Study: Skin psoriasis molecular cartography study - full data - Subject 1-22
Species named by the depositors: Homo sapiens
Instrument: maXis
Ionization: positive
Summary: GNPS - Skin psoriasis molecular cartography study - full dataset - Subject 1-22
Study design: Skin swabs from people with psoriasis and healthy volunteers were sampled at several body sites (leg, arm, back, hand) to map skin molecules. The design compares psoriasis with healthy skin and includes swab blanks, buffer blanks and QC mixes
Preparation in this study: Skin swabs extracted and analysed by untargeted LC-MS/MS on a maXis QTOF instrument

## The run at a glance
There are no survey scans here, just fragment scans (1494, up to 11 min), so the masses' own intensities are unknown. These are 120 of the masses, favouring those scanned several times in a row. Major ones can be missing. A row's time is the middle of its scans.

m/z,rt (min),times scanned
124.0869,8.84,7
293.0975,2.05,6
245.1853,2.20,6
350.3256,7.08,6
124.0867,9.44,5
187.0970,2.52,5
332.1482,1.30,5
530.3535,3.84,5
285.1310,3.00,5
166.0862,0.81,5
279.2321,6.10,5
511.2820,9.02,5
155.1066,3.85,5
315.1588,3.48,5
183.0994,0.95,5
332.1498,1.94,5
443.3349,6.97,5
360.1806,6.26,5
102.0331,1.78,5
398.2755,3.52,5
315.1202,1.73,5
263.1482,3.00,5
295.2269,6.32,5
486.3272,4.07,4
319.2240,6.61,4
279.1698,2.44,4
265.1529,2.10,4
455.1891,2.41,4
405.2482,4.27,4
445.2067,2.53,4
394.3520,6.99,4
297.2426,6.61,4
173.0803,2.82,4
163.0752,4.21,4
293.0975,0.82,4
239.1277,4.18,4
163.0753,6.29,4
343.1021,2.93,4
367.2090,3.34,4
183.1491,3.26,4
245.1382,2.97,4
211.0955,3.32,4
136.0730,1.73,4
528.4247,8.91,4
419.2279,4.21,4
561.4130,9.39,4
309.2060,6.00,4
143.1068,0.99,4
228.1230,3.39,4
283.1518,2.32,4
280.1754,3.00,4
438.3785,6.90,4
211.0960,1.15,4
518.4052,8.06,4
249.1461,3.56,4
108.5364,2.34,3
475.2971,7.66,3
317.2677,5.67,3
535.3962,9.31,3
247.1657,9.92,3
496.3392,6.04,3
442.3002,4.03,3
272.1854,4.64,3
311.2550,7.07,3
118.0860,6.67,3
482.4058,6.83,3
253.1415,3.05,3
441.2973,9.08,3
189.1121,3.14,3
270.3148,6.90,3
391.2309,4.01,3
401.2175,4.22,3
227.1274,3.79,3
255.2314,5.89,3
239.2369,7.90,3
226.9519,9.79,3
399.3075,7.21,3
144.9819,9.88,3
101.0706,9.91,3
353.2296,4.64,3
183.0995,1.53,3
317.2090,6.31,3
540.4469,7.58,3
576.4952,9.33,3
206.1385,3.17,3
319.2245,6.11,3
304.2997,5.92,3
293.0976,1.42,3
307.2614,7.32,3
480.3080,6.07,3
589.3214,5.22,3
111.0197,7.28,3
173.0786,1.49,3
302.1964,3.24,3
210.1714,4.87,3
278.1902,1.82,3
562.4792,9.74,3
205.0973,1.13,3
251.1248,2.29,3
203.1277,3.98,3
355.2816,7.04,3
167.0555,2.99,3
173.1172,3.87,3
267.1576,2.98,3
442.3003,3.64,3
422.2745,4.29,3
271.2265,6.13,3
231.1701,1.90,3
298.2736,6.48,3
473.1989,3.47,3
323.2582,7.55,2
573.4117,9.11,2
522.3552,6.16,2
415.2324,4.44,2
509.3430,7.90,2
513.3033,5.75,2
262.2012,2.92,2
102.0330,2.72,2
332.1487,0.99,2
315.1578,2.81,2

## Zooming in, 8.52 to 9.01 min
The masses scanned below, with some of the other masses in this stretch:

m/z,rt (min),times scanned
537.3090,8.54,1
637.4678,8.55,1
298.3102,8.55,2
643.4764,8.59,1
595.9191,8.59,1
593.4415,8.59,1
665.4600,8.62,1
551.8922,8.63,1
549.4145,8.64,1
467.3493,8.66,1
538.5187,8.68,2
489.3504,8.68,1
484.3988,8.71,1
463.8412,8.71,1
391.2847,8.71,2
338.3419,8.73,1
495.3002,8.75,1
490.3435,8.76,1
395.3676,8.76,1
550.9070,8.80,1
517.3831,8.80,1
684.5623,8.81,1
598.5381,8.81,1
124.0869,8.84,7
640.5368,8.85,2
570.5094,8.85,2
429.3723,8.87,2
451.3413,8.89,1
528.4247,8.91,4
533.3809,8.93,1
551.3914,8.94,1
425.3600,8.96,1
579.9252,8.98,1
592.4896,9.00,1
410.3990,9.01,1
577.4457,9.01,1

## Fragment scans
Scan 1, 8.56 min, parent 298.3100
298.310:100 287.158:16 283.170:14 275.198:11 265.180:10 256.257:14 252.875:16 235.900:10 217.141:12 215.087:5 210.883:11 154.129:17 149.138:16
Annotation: Tentative composition C19H40NO+. Much of the strong signal is not assigned to this ion.

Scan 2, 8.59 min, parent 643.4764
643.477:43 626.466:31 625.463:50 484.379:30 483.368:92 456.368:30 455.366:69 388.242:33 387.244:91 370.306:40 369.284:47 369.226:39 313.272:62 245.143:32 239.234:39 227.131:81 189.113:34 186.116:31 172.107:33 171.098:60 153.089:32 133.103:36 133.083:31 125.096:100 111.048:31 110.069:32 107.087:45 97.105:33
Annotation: Mass differences fit H2O to 625.463. Tentative composition C36H67O9+. This ion alone may not settle the call. Much of the strong signal is not assigned to this ion.

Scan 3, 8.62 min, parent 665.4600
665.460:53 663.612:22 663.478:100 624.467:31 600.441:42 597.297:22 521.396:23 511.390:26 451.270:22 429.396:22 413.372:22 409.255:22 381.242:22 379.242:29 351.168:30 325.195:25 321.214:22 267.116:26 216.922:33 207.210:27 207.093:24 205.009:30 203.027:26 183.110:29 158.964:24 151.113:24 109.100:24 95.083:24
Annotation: Tentative composition C36H66NaO9+. This ion alone may not settle the call.

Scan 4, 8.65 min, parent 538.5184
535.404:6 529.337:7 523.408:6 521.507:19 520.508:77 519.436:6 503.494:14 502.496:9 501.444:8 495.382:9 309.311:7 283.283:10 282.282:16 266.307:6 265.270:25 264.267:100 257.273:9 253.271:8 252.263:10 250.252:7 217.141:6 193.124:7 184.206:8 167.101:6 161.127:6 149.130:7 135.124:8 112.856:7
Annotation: Mass differences fit H2O to 520.508. Tentative composition C34H68NO3+. This scan alone may not settle the call. (p = 0.79)

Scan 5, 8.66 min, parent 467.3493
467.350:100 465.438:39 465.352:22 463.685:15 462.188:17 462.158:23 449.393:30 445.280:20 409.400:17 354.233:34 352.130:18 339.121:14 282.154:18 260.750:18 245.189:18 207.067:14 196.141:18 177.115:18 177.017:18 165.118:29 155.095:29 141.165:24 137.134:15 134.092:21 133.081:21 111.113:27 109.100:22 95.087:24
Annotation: The ion is C29H48NaO3+. This ion alone may not settle the call. Much of the strong signal is not assigned to this ion.

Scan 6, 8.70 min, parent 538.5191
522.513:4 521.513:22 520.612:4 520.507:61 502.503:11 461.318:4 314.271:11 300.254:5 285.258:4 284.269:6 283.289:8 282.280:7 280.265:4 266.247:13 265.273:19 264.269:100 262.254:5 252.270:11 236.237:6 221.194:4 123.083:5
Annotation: Cer 18:1;O2/16:0, C34H67NO3, [M+H]+; ceramide by its class-specific fragments. Double-bond positions are not determined.

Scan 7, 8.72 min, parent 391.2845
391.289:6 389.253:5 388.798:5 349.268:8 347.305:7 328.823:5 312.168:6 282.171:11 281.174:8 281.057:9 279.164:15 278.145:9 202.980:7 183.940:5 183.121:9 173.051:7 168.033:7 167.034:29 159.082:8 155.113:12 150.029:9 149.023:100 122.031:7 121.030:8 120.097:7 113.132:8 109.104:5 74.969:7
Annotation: Fragment formulas: 281.174 C16H25O4+, 167.034 C8H7O4+, 149.023 C8H5O3+, 113.132 C8H17+. C24H39O4+; most likely C24H38O4 as [M+H]+. No structure assigned. (p = 0.90)

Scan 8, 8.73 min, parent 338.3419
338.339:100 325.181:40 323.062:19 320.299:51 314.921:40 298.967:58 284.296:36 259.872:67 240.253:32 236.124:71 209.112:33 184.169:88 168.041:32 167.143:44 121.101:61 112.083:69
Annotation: Tentative composition C22H44NO+. This scan alone may not settle the call.

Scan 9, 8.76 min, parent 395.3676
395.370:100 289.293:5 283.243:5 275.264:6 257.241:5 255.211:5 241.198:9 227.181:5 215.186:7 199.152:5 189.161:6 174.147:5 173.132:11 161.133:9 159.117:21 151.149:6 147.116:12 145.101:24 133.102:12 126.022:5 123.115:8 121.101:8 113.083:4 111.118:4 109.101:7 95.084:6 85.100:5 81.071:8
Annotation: Fragment formulas: 159.117 C12H15+, 147.116 C11H15+, 145.101 C11H13+. Tentative composition C29H47+.

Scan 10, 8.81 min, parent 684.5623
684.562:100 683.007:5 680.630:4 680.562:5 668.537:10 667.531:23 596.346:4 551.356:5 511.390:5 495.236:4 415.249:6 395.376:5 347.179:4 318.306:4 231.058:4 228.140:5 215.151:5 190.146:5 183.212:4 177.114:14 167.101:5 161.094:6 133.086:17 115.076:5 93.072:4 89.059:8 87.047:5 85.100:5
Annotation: Assigned product ions: 667.531 C36H75O10+, 228.140 C15H18NO+, 115.076 C6H11O2+. Tentative composition C36H78NO10+.

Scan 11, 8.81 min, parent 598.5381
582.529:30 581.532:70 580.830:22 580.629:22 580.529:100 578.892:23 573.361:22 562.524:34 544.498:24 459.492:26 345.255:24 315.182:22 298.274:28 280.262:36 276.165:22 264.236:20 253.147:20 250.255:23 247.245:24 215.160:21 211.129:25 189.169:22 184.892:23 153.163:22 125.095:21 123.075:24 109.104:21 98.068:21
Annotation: Mass differences fit H2O to 580.529. Fragment formulas: 580.529 C36H70NO4+, 280.262 C18H34NO+. A weak lead: Cer 36:1;O4, C36H71NO5, [M+H]+.

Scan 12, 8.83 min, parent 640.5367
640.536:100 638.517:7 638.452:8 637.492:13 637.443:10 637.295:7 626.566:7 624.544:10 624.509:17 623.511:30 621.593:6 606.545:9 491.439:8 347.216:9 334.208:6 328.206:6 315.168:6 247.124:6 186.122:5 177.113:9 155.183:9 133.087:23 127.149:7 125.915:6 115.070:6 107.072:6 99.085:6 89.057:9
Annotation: Mass differences fit NH3 to 623.511. Peaks explained: 623.511 C34H71O9+, 127.149 C9H19+. Tentative composition C34H74NO9+.

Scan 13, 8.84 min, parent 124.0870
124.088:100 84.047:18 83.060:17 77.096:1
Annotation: Tentative composition C6H10N3+.

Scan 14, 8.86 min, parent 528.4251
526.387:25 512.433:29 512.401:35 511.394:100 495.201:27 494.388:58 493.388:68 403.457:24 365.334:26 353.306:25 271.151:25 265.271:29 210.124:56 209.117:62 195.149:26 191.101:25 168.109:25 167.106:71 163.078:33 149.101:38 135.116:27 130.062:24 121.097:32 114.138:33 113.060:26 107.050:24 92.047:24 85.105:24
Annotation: Mass differences fit H2O + NH3 to 493.388. Fragments with one fitting formula: 135.116 C10H15+. No formula scored well. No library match.

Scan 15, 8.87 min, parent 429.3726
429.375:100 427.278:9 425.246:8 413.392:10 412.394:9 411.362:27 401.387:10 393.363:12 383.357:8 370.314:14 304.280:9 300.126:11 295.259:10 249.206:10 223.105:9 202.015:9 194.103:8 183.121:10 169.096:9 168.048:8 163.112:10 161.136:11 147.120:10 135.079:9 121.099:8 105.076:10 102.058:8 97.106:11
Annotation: Mass differences fit H2O to 411.362. Fragments: 411.362 C29H47O+, 163.112 C11H15O+, 135.079 C9H11O+. The ion is C29H49O2+.

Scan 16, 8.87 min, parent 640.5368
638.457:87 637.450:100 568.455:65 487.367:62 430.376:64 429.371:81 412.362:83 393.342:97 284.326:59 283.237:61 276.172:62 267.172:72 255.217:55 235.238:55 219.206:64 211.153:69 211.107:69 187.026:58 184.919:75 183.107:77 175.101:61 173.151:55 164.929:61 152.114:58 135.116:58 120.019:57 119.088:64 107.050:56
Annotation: Tentative composition C34H74NO9+. This scan alone may not settle the call. Much of the strong signal is not assigned to this ion.

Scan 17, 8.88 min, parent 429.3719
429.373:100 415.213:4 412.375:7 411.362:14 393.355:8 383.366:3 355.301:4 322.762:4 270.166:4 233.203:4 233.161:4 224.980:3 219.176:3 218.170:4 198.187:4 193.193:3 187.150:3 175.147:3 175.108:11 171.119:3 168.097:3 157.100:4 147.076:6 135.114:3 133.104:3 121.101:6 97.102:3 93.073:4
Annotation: Mass differences fit H2O to 411.362, CH2O2 to 383.366. Assigned product ions: 411.362 C29H47O+, 355.301 C25H39O+, 175.147 C13H19+, 157.100 C12H13+, 121.101 C9H13+, 97.102 C7H13+. The ion is C29H49O2+.

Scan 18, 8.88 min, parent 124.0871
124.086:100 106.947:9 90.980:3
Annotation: Tentative composition C6H10N3+. This scan alone may not settle the call.

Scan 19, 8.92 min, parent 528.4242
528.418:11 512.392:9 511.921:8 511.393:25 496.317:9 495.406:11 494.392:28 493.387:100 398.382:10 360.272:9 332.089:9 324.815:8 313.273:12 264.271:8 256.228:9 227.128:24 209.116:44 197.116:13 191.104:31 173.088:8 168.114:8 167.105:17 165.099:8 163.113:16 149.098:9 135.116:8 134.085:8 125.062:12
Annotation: Mass differences fit H2O + NH3 to 493.387. Fragments with one fitting formula: 163.113 C11H15O+, 135.116 C10H15+. No formula scored well. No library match.

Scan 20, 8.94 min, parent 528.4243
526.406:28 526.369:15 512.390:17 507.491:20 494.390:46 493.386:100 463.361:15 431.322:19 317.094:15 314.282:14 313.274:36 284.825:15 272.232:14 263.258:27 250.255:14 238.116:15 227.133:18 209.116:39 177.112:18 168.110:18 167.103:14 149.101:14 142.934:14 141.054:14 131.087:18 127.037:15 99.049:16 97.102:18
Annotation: Mass differences fit H2O + NH3 to 493.386. Fragments with one fitting formula: 131.087 C10H11+, 97.102 C7H13+. No formula scored well. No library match.

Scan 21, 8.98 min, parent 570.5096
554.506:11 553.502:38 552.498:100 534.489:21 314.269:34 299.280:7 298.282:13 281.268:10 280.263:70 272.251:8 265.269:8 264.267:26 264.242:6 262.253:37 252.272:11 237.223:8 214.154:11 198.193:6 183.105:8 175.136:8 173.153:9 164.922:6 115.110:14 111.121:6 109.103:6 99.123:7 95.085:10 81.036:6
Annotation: Mass differences fit H2O to 552.498, 2 H2O to 534.489. Peaks explained: 552.498 C34H66NO4+, 314.269 C18H36NO3+, 280.263 C18H34NO+, 262.253 C18H32N+. C34H68NO5+; most likely C34H67NO5 as [M+H]+. No structure assigned. (p = 0.99)

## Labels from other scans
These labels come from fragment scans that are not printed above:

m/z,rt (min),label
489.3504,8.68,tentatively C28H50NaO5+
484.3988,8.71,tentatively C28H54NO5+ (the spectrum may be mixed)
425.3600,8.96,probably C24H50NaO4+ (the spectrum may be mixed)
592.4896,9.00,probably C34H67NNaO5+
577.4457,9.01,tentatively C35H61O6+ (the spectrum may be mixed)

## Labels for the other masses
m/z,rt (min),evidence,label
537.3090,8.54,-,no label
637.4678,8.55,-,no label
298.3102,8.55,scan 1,tentatively C19H40NO+ (the spectrum may be mixed)
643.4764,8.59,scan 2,tentatively C36H67O9+ (the spectrum may be mixed)
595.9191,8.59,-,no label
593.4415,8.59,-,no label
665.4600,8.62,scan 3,tentatively C36H66NaO9+
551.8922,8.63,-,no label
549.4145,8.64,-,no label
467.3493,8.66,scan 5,probably C29H48NaO3+ (the spectrum may be mixed)
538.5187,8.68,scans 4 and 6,"Cer 18:1;O2/16:0, C34H67NO3 [M+H]+"
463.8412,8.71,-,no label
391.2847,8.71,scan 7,probably C24H38O4 [M+H]+
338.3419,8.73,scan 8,tentatively C22H44NO+
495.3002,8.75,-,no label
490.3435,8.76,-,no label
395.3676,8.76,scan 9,tentatively C29H47+
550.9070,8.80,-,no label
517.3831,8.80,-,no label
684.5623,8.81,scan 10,tentatively C36H78NO10+
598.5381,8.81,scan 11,"tentatively Cer 36:1;O4, C36H71NO5 [M+H]+"
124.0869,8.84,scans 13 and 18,tentatively C6H10N3+
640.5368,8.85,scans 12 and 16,tentatively C34H74NO9+
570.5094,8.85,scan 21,probably C34H67NO5 [M+H]+
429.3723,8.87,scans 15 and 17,probably C29H49O2+
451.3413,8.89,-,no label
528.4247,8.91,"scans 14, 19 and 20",no label
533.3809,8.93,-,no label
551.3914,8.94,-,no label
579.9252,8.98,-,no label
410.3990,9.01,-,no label